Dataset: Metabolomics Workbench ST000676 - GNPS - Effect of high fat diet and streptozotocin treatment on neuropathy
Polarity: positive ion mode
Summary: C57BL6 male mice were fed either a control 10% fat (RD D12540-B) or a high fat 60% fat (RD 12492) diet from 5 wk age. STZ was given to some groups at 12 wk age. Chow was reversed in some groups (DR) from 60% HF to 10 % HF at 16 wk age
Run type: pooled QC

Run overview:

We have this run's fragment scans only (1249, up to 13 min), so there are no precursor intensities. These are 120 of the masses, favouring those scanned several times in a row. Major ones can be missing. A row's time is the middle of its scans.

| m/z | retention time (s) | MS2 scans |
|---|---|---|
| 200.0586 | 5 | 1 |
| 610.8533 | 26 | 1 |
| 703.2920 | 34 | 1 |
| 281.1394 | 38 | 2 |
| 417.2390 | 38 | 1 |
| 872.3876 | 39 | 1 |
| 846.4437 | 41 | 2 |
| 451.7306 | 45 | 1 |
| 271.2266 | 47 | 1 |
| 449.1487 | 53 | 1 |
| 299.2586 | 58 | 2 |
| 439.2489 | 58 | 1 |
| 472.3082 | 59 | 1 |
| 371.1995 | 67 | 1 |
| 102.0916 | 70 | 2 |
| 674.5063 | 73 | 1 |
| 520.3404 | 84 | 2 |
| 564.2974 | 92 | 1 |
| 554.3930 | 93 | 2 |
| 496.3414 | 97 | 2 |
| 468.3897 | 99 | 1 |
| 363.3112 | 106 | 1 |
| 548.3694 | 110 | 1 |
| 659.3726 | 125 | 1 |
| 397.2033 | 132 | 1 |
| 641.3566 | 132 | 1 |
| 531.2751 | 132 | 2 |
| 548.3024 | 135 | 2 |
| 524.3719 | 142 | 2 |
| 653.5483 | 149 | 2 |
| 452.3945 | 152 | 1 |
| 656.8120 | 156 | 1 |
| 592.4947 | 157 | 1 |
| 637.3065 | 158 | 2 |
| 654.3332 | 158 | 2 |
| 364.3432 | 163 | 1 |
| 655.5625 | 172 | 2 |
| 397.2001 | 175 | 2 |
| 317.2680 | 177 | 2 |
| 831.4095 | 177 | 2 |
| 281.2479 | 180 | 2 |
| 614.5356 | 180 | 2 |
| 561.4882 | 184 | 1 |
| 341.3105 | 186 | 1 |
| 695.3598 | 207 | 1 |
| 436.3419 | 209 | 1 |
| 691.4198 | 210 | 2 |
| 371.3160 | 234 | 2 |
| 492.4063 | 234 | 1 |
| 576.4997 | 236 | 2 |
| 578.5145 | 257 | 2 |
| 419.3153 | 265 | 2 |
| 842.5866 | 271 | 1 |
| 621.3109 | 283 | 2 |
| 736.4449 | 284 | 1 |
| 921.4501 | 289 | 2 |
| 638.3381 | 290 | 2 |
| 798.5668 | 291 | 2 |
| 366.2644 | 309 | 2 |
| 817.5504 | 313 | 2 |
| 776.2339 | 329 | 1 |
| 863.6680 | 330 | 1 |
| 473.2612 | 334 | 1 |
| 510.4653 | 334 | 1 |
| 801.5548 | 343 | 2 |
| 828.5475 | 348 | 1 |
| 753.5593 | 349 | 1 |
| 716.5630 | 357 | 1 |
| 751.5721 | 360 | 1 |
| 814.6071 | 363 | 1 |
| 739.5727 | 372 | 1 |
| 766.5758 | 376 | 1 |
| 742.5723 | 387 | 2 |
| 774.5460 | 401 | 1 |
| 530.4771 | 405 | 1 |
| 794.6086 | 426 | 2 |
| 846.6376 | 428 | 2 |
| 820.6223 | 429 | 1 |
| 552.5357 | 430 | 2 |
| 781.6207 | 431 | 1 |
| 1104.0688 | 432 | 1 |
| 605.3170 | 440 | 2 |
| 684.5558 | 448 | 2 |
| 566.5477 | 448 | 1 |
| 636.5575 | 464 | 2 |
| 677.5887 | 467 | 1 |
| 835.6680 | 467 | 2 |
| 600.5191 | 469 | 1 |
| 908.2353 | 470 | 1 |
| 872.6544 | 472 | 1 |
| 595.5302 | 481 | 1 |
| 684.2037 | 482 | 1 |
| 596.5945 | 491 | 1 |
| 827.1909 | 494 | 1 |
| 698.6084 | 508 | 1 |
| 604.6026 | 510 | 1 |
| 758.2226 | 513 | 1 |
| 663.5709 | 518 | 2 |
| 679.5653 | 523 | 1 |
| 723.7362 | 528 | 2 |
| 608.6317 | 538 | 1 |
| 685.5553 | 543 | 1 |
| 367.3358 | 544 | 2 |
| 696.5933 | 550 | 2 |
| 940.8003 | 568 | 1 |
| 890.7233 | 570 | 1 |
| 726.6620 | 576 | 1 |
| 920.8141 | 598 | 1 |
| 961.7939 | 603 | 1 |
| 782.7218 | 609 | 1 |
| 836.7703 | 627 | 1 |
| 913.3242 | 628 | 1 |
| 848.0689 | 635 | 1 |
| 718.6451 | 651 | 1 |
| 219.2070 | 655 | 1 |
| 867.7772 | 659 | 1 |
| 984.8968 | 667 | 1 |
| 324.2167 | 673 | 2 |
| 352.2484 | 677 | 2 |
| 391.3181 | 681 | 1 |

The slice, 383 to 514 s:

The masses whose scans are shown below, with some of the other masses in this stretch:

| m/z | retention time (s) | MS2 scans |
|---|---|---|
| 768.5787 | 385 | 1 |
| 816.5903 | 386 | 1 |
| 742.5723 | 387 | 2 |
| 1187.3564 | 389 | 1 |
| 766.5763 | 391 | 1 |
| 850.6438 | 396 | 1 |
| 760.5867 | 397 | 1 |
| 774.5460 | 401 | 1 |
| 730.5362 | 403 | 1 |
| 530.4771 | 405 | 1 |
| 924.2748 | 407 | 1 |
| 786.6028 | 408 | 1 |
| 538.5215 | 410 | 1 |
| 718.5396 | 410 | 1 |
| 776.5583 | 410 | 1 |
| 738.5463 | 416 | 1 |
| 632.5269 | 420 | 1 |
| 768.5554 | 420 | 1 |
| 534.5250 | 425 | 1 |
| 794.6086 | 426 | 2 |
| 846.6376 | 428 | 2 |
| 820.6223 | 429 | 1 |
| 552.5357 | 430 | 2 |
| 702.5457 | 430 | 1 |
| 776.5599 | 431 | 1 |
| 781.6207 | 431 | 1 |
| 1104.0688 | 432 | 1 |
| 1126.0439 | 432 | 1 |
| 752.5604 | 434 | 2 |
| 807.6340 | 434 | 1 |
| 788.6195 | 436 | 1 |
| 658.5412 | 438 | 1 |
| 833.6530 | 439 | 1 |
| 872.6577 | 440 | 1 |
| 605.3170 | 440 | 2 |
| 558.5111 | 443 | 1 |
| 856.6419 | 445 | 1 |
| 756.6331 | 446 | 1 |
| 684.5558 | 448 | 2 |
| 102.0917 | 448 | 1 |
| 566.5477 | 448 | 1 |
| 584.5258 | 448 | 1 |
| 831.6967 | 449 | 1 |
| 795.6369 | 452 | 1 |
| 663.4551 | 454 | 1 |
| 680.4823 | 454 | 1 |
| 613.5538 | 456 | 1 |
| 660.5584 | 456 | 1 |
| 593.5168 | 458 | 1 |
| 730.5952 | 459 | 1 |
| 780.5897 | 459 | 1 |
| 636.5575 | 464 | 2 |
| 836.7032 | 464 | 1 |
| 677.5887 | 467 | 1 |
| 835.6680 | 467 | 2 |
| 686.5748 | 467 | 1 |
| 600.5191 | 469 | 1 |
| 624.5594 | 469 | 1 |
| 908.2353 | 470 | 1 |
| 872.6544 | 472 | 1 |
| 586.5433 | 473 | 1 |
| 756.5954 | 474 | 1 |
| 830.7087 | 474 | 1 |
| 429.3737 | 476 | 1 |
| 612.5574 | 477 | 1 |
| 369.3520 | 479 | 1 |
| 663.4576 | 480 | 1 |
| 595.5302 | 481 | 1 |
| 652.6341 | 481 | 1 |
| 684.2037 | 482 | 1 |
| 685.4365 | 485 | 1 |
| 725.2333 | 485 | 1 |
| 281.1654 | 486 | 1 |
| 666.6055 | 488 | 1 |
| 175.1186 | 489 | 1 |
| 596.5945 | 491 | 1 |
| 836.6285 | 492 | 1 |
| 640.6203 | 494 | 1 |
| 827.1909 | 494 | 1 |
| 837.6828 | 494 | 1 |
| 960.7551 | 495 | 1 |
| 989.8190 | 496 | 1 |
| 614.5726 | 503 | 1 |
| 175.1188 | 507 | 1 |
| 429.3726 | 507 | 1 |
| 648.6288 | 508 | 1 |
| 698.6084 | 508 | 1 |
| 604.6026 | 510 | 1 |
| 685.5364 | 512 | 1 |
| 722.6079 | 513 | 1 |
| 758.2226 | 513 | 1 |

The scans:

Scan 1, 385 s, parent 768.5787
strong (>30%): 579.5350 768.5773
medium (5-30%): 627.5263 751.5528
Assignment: Level 3: PG 34:0 | C40H79O10P | [M+NH4]+. Sum composition; the individual chains are not resolved.
Peaks:
  768.5773 = C40H83NO10P+ (precursor)
  751.5528 = C40H80O10P+ (NH3 lost)
  579.5350 = C37H71O4+

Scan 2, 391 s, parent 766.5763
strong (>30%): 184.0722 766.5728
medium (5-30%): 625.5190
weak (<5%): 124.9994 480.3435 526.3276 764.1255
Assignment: ether phosphatidylcholine; PC O-36:5; C44H80NO7P; [M+H]+.
Peaks:
  766.5728 = C44H81NO7P+ (precursor)
  526.3276 = C28H49NO6P+
  480.3435 = C24H51NO6P+
  124.9994 = C2H6O4P+

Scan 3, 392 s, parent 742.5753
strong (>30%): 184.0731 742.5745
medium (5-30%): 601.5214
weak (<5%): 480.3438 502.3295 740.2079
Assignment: [M+H]+ of PC O-34:3, C42H80NO7P (rule-based lipid annotation).
Peaks:
  742.5745 = C42H81NO7P+ (precursor)
  601.5214 = C39H69O4+
  502.3295 = C26H49NO6P+
  480.3438 = C24H51NO6P+
  184.0731 = C5H15NO4P+

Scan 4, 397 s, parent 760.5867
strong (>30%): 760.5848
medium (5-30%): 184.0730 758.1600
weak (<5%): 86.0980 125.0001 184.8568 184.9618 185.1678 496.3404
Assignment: phosphatidylcholine; PC 34:1; C42H82NO8P; [M+H]+. Sum composition; the individual chains are not resolved.
Peaks:
  760.5848 = C42H83NO8P+ (precursor)
  496.3404 = C24H51NO7P+
  184.0730 = C5H15NO4P+
  125.0001 = C2H6O4P+

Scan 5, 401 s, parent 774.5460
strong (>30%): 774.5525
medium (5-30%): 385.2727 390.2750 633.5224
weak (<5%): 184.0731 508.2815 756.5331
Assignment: The ion is best explained as C45H77NO7P+.
Peaks:
  774.5525 = C45H77NO7P+ (precursor)
  756.5331 = C45H75NO6P+ (H2O lost)
  508.2815 = C27H43NO6P+
  390.2750 = C20H41NO4P+
  184.0731 = C5H15NO4P+

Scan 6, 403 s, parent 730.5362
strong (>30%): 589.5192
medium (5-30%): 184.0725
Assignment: Best ion formula, uncertain: C40H77NO8P+.
Peaks:
  589.5192 = C38H69O4+ (C2H8NO4P lost)
  184.0725 = C5H15NO4P+

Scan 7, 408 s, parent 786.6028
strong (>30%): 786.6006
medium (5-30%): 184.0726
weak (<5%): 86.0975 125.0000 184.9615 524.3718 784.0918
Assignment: PC 36:2, C44H84NO8P, [M+H]+; phosphatidylcholine by its class-specific fragments. Sum composition; the individual chains are not resolved.
Peaks:
  786.6006 = C44H85NO8P+ (precursor)
  524.3718 = C26H55NO7P+
  184.0726 = C5H15NO4P+
  125.0000 = C2H6O4P+

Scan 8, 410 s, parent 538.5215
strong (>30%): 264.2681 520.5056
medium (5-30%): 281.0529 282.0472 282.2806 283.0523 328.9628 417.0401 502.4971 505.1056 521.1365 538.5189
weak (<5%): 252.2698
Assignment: Fragments are those of a ceramide. Mass fits Cer 18:1;O2/16:0, C34H67NO3, as [M+H]+. Double-bond positions are not determined.
Peaks:
  538.5189 = C34H68NO3+ (precursor)
  502.4971 = C34H64NO+ (2 H2O lost)
  282.2806 = C18H36NO+
  264.2681 = C18H34N+
  252.2698 = C17H34N+

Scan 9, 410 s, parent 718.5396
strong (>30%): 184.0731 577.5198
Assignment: Composition C39H77NO8P+; not identified further.
Peaks:
  577.5198 = C37H69O4+ (C2H8NO4P lost)
  184.0731 = C5H15NO4P+

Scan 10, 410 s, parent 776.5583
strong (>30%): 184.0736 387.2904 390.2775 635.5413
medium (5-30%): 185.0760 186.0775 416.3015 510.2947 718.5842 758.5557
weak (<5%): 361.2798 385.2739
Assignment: Composition C45H79NO7P+; not identified further. Class: Glycerophospholipids.
Peaks:
  635.5413 = C43H71O3+ (C2H8NO4P lost)
  387.2904 = C25H39O3+
  385.2739 = C25H37O3+
  184.0736 = C5H15NO4P+

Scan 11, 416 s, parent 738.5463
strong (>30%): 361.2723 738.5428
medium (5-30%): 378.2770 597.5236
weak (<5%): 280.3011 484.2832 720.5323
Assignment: Ion C42H77NO7P+, likely [M+H]+ of C42H76NO7P; structure open. Class: Glycerophospholipids.
Peaks:
  738.5428 = C42H77NO7P+ (precursor)
  720.5323 = C42H75NO6P+ (H2O lost)
  597.5236 = C40H69O3+ (C2H8NO4P lost)
  484.2832 = C25H43NO6P+
  378.2770 = C19H41NO4P+
  361.2723 = C23H37O3+
  280.3011 = C19H38N+

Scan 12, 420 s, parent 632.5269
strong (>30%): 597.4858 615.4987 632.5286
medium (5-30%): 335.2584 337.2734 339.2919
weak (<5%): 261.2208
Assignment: Lipid: DG 18:2_18:3 (C39H66O5, [M+NH4]+).
Peaks:
  632.5286 = C39H70NO5+ (precursor)
  615.4987 = C39H67O5+ (NH3 lost)
  597.4858 = C39H65O4+ (H2O + NH3 lost)
  337.2734 = C21H37O3+
  335.2584 = C21H35O3+
  261.2208 = C18H29O+

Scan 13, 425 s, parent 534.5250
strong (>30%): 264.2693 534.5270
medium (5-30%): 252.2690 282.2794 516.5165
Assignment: Composition C35H68NO2+; not identified further.
Peaks:
  534.5270 = C35H68NO2+ (precursor)
  516.5165 = C35H66NO+ (H2O lost)
  282.2794 = C18H36NO+
  264.2693 = C18H34N+
  252.2690 = C17H34N+

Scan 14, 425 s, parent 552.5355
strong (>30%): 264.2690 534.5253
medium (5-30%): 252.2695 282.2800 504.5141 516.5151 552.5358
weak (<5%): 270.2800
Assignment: Lipid: Cer 18:1;O2/17:0 (C35H69NO3, [M+H]+).
Peaks:
  552.5358 = C35H70NO3+ (precursor)
  534.5253 = C35H68NO2+ (H2O lost)
  516.5151 = C35H66NO+ (2 H2O lost)
  504.5141 = C34H66NO+ (CH4O2 lost)
  282.2800 = C18H36NO+
  270.2800 = C17H36NO+
  264.2690 = C18H34N+
  252.2695 = C17H34N+

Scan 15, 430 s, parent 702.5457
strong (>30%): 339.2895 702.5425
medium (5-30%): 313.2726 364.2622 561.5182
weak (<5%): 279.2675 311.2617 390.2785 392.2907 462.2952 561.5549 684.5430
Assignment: Ion C39H77NO7P+, likely [M+H]+ of C39H76NO7P; structure open. Class: Glycerophospholipids.
Peaks:
  702.5425 = C39H77NO7P+ (precursor)
  392.2907 = C20H43NO4P+
  390.2785 = C20H41NO4P+
  339.2895 = C21H39O3+
  313.2726 = C19H37O3+
  311.2617 = C22H33N+•
  279.2675 = C19H35O+

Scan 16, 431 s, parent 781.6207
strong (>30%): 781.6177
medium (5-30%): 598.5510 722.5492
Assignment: Ion C43H87N2NaO6P+, likely [M+Na]+ of C43H87N2O6P; structure open. Class: Sphingolipids.
Peaks:
  781.6177 = C43H87N2NaO6P+ (precursor)
  722.5492 = C40H78NNaO6P+ (C3H9N lost)

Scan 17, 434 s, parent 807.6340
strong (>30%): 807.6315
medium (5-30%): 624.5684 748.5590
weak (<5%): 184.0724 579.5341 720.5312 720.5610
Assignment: Lipid SM 40:2;O2 (C45H89N2O6P, [M+Na]+); chains and positions are not fixed.
Peaks:
  807.6315 = C45H89N2NaO6P+ (precursor)
  748.5590 = C42H80NNaO6P+ (C3H9N lost)
  720.5312 = C40H76NNaO6P+ (C5H13N lost)
  624.5684 = C40H75NNaO2+ (C5H14NO4P lost)

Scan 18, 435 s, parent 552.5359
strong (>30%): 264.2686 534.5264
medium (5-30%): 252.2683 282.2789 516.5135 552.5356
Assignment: Cer 18:1;O2/17:0, C35H69NO3, [M+H]+; ceramide by its class-specific fragments. Double-bond positions are not determined.
Peaks:
  552.5356 = C35H70NO3+ (precursor)
  534.5264 = C35H68NO2+ (H2O lost)
  516.5135 = C35H66NO+ (2 H2O lost)
  282.2789 = C18H36NO+
  264.2686 = C18H34N+
  252.2683 = C17H34N+

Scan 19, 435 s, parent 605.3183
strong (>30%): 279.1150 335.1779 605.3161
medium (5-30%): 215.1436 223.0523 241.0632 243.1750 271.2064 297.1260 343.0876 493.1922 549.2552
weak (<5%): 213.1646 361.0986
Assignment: Formula C33H50O6P2, ion [M+H]+. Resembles Bis (2,4-di-tert-butylphenyl) pentaerythritol diphosphite (CC(C)(C)c1ccc(OP2OCC3(CO2)COP(Oc2ccc(C(C)(C)C)cc2C(C)(C)C)OC3)c(C(C)(C)C)c1) but not peak for peak; possibly an isomer.
Peaks:
  605.3161 = C33H51O6P2+ (precursor)
  335.1779 = C19H28O3P+
  279.1150 = C15H20O3P+
  271.2064 = C19H27O+
  243.1750 = C17H23O+
  223.0523 = C11H12O3P+
  215.1436 = C15H19O+
  213.1646 = C16H21+

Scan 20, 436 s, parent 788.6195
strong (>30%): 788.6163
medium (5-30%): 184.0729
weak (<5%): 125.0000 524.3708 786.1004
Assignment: Lipid: PC 36:1 (C44H86NO8P, [M+H]+). Only the total of carbons and double bonds is known.
Peaks:
  788.6163 = C44H87NO8P+ (precursor)
  524.3708 = C26H55NO7P+
  184.0729 = C5H15NO4P+
  125.0000 = C2H6O4P+

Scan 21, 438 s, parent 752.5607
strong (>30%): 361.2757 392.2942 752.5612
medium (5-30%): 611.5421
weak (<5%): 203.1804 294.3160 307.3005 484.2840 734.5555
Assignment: Lipid PE O-38:5 (C43H78NO7P, [M+H]+); chains and positions are not fixed.
Peaks:
  752.5612 = C43H79NO7P+ (precursor)
  611.5421 = C41H71O3+ (C2H8NO4P lost)
  484.2840 = C25H43NO6P+
  361.2757 = C23H37O3+
  307.3005 = C21H39O+
  294.3160 = C20H40N+
  203.1804 = C15H23+

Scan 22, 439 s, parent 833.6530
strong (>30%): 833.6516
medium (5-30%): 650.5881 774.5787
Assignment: Lipid SM 42:3;O2 (C47H91N2O6P, [M+Na]+); chains and positions are not fixed.
Peaks:
  833.6516 = C47H91N2NaO6P+ (precursor)
  774.5787 = C44H82NNaO6P+ (C3H9N lost)

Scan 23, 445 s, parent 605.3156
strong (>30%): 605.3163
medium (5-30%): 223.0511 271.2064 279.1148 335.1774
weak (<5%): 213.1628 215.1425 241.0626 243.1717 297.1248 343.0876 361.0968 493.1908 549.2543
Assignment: Tentative: Bis (2,4-di-tert-butylphenyl) pentaerythritol diphosphite (C33H50O6P2, [M+H]+), CC(C)(C)c1ccc(OP2OCC3(CO2)COP(Oc2ccc(C(C)(C)C)cc2C(C)(C)C)OC3)c(C(C)(C)C)c1, or a close isomer.
Peaks:
  605.3163 = C33H51O6P2+ (precursor)
  335.1774 = C19H28O3P+
  279.1148 = C15H20O3P+
  271.2064 = C19H27O+
  223.0511 = C11H12O3P+
  215.1425 = C15H19O+
  213.1628 = C16H21+

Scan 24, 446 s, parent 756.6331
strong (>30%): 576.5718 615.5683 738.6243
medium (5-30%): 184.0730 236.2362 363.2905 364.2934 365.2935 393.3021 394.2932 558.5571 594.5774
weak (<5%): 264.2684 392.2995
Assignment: Ion C44H86NO8+, likely [M+H]+ of C44H85NO8; structure open. Class: Sphingolipids.
Peaks:
  738.6243 = C44H84NO7+ (H2O lost)
  615.5683 = C41H75O3+
  576.5718 = C38H74NO2+ (C6H12O6 lost)
  392.2995 = C20H42NO6+
  363.2905 = C23H39O3+
  264.2684 = C18H34N+
  236.2362 = C16H30N+

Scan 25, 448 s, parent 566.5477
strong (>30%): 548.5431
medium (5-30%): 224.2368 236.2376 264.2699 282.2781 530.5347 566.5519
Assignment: Ion C36H72NO3+, likely [M+H]+ of C36H71NO3; structure open. Class: Sphingolipids.
Peaks:
  566.5519 = C36H72NO3+ (precursor)
  548.5431 = C36H70NO2+ (H2O lost)
  282.2781 = C18H36NO+
  264.2699 = C18H34N+
  236.2376 = C16H30N+
  224.2368 = C15H30N+

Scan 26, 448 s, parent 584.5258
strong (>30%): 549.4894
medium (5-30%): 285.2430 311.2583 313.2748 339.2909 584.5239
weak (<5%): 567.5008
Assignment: Ion C35H70NO5+, likely [M+NH4]+ of C35H66O5; structure open. Class: Glycerolipids.
Peaks:
  584.5239 = C35H70NO5+ (precursor)
  567.5008 = C35H67O5+ (NH3 lost)
  549.4894 = C35H65O4+ (H2O + NH3 lost)
  339.2909 = C21H39O3+
  313.2748 = C19H37O3+
  311.2583 = C19H35O3+
  285.2430 = C17H33O3+

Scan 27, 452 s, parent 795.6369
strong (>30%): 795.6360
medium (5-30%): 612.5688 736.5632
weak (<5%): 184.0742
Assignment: Ion C44H89N2NaO6P+, likely [M+Na]+ of C44H89N2O6P; structure open. Class: Sphingolipids.
Peaks:
  795.6360 = C44H89N2NaO6P+ (precursor)
  736.5632 = C41H80NNaO6P+ (C3H9N lost)

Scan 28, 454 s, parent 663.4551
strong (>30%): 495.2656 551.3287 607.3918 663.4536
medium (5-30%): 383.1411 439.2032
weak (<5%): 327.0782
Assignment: [M+H]+, C42H63O4P, CC(C)(C)c1ccc(OP(=O)(Oc2ccc(C(C)(C)C)cc2C(C)(C)C)Oc2ccc(C(C)(C)C)cc2C(C)(C)C)c(C(C)(C)C)c1, Tris(2,4-di-tert-butylphenyl)phosphate [level 2].
Peaks:
  663.4536 = C42H64O4P+ (precursor)
  607.3918 = C38H56O4P+ (C4H8 lost)
  551.3287 = C34H48O4P+ (C8H16 lost)
  495.2656 = C30H40O4P+ (C12H24 lost)
  439.2032 = C26H32O4P+
  383.1411 = C22H24O4P+

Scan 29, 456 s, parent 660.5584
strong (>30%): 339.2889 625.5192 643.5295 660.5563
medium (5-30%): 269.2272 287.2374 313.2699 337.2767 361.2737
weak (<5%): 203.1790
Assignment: Level 3: DG 18:1_20:4 | C41H70O5 | [M+NH4]+.
Peaks:
  660.5563 = C41H74NO5+ (precursor)
  643.5295 = C41H71O5+ (NH3 lost)
  625.5192 = C41H69O4+ (H2O + NH3 lost)
  361.2737 = C23H37O3+
  339.2889 = C21H39O3+
  287.2374 = C20H31O+
  269.2272 = C20H29+
  203.1790 = C15H23+

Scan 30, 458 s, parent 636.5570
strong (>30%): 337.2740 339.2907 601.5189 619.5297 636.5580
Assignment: The fragments point to diacylglycerol: DG 18:1_18:2, C39H70O5, [M+NH4]+. Double-bond positions are not determined.
Peaks:
  636.5580 = C39H74NO5+ (precursor)
  619.5297 = C39H71O5+ (NH3 lost)
  601.5189 = C39H69O4+ (H2O + NH3 lost)
  339.2907 = C21H39O3+
  337.2740 = C21H37O3+

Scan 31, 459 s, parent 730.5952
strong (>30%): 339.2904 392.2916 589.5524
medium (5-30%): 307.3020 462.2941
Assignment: Ranked ion formulas (unconfirmed): C40H80N3O8+, score 0.09.

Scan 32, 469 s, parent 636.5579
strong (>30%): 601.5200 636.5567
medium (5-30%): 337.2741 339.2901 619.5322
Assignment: Ion C39H74NO5+, likely [M+NH4]+ of C39H70O5; structure open. Class: Glycerolipids.
Peaks:
  636.5567 = C39H74NO5+ (precursor)
  619.5322 = C39H71O5+ (NH3 lost)
  601.5200 = C39H69O4+ (H2O + NH3 lost)
  339.2901 = C21H39O3+
  337.2741 = C21H37O3+

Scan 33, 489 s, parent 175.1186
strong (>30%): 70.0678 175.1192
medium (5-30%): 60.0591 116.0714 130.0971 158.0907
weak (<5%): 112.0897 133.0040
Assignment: [M+H]+ of Arginine (C6H14N4O2); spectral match. N=C(N)NCCCC(N)C(=O)O. Compound class: Organic acids and derivatives / Carboxylic acids and derivatives.
Peaks:
  175.1192 = C6H15N4O2+ (precursor)
  130.0971 = C5H12N3O+ (CH3NO lost)
  116.0714 = C5H10NO2+ (piece *CCCC(N)C(=O)O)

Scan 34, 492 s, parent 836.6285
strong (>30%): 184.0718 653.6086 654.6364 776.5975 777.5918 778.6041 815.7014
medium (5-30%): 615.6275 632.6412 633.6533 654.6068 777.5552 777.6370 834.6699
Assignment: Best ion formula, uncertain: C47H92KNO6P+. Another ion of the same compound would help confirm this.

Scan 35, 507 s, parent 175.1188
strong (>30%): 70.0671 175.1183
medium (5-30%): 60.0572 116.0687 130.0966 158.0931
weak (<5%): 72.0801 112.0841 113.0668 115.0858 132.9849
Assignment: Neutral formula C6H14N4O2 ([M+H]+); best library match Arginine, SMILES N=C(N)NCCCC(N)C(=O)O.
Peaks:
  175.1183 = C6H15N4O2+ (precursor)
  158.0931 = C6H12N3O2+ (NH3 lost)
  130.0966 = C5H12N3O+ (CH3NO lost)
  115.0858 = C5H11N2O+ (CH4N2O lost)
  72.0801 = C4H10N+ (C2H5N3O2 lost)

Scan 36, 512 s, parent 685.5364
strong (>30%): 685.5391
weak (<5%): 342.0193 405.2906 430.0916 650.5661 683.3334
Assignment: Best ion formula, uncertain: C41H74NaO6+. Another ion of the same compound would help confirm this.

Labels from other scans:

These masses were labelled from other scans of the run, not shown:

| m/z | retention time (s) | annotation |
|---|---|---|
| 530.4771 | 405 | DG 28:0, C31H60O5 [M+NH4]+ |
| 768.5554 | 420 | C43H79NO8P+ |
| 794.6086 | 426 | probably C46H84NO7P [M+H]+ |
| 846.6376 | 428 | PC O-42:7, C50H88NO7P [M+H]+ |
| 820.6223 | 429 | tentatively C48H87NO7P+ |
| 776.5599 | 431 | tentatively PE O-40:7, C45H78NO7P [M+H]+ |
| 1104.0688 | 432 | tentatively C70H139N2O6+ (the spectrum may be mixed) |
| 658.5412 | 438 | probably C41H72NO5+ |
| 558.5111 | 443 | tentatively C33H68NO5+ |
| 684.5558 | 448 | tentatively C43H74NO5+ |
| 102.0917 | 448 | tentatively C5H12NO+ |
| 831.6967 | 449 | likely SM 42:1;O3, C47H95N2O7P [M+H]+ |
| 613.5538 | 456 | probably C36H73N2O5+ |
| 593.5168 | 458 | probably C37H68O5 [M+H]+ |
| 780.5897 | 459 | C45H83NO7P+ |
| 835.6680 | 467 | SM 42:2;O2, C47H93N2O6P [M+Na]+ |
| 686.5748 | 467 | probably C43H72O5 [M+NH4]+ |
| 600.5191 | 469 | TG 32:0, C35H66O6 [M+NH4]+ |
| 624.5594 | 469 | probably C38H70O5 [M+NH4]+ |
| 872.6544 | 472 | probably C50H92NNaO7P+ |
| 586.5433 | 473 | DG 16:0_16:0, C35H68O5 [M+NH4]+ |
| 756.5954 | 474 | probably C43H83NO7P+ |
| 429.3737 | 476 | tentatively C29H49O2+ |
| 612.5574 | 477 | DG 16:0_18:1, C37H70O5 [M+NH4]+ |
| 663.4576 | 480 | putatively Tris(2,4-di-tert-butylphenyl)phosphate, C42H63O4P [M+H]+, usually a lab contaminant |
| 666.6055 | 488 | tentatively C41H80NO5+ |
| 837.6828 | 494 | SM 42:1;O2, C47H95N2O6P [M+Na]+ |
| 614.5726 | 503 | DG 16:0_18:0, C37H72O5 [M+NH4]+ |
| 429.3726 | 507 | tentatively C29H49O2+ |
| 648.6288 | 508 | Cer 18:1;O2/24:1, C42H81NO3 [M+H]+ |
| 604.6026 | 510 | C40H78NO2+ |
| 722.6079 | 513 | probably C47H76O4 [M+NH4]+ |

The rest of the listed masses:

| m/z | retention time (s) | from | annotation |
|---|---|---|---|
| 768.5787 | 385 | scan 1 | PG 34:0 or its isomer BMP, C40H79O10P [M+NH4]+ |
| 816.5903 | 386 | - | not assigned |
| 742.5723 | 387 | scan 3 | PC O-34:3, C42H80NO7P [M+H]+ |
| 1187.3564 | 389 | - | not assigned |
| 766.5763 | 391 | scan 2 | PC O-36:5, C44H80NO7P [M+H]+ |
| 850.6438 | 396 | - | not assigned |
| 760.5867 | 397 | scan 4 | PC 34:1, C42H82NO8P [M+H]+ |
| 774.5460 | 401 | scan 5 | C45H77NO7P+ |
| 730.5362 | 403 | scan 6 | tentatively C40H77NO8P+ |
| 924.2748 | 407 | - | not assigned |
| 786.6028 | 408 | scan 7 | PC 36:2, C44H84NO8P [M+H]+ |
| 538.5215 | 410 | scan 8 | Cer 18:1;O2/16:0, C34H67NO3 [M+H]+ |
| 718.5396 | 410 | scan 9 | C39H77NO8P+ |
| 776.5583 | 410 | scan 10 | C45H79NO7P+ |
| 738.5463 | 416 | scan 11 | probably C42H76NO7P [M+H]+ |
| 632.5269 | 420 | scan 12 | DG 18:2_18:3, C39H66O5 [M+NH4]+ |
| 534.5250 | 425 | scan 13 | C35H68NO2+ |
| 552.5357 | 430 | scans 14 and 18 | Cer 18:1;O2/17:0, C35H69NO3 [M+H]+ |
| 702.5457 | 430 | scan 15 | probably C39H76NO7P [M+H]+ |
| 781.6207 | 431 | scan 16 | probably C43H87N2O6P [M+Na]+ |
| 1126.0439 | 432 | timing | probably [2M+Na]+ of the molecule that gives 552.5357 (Cer 18:1;O2/17:0) |
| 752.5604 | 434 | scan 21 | PE O-38:5, C43H78NO7P [M+H]+ |
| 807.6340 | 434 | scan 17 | SM 40:2;O2, C45H89N2O6P [M+Na]+ |
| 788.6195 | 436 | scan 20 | PC 36:1, C44H86NO8P [M+H]+ |
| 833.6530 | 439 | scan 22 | SM 42:3;O2, C47H91N2O6P [M+Na]+ |
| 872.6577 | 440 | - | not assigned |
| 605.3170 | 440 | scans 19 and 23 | tentatively Bis (2,4-di-tert-butylphenyl) pentaerythritol diphosphite or an isomer, C33H50O6P2 [M+H]+, usually a lab contaminant |
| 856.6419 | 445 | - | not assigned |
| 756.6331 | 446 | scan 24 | probably C44H85NO8 [M+H]+ |
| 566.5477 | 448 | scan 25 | probably C36H71NO3 [M+H]+ |
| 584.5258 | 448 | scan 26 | probably C35H66O5 [M+NH4]+ |
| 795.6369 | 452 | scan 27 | probably C44H89N2O6P [M+Na]+ |
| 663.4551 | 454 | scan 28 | putatively Tris(2,4-di-tert-butylphenyl)phosphate, C42H63O4P [M+H]+, usually a lab contaminant |
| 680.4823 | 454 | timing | probably [M+NH4]+ of the molecule that gives 663.4551 (putatively Tris(2,4-di-tert-butylphenyl)phosphate), usually a lab contaminant |
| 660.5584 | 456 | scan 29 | DG 18:1_20:4, C41H70O5 [M+NH4]+ |
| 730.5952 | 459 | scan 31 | not assigned |
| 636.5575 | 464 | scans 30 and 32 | DG 18:1_18:2, C39H70O5 [M+NH4]+ |
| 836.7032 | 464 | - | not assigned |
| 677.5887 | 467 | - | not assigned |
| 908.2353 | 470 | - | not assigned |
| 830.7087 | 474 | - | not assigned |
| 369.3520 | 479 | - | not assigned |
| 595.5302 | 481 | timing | probably [M+H]+ of the molecule that gives 612.5574 (DG 16:0_18:1) |
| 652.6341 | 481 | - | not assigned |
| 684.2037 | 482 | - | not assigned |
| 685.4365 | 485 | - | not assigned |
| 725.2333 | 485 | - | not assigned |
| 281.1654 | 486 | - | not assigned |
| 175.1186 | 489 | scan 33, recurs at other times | putatively Arginine, C6H14N4O2 [M+H]+ (perhaps background, or a peak's tail) |
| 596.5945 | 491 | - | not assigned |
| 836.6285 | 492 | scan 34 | tentatively C47H92KNO6P+ |
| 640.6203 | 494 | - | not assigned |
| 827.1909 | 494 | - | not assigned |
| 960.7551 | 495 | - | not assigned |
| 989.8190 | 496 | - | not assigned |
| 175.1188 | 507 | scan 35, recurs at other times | putatively Arginine, C6H14N4O2 [M+H]+ (perhaps background, or a peak's tail) |
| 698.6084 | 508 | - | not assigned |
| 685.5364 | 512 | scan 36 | tentatively C41H74NaO6+ |
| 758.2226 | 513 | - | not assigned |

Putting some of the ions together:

- At 430 s, 2 masses probably come from one molecule, Cer 18:1;O2/17:0 (C35H69NO3): 552.5357 [M+H]+ and 1126.0439 [2M+Na]+.
- At 454 s, 2 masses probably come from one molecule, putatively Tris(2,4-di-tert-butylphenyl)phosphate (C42H63O4P), usually a lab contaminant: 663.4551 [M+H]+ and 680.4823 [M+NH4]+.
- At 477 s, 2 masses probably come from one molecule, DG 16:0_18:1 (C37H70O5): 612.5574 [M+NH4]+ and 595.5302 [M+H]+.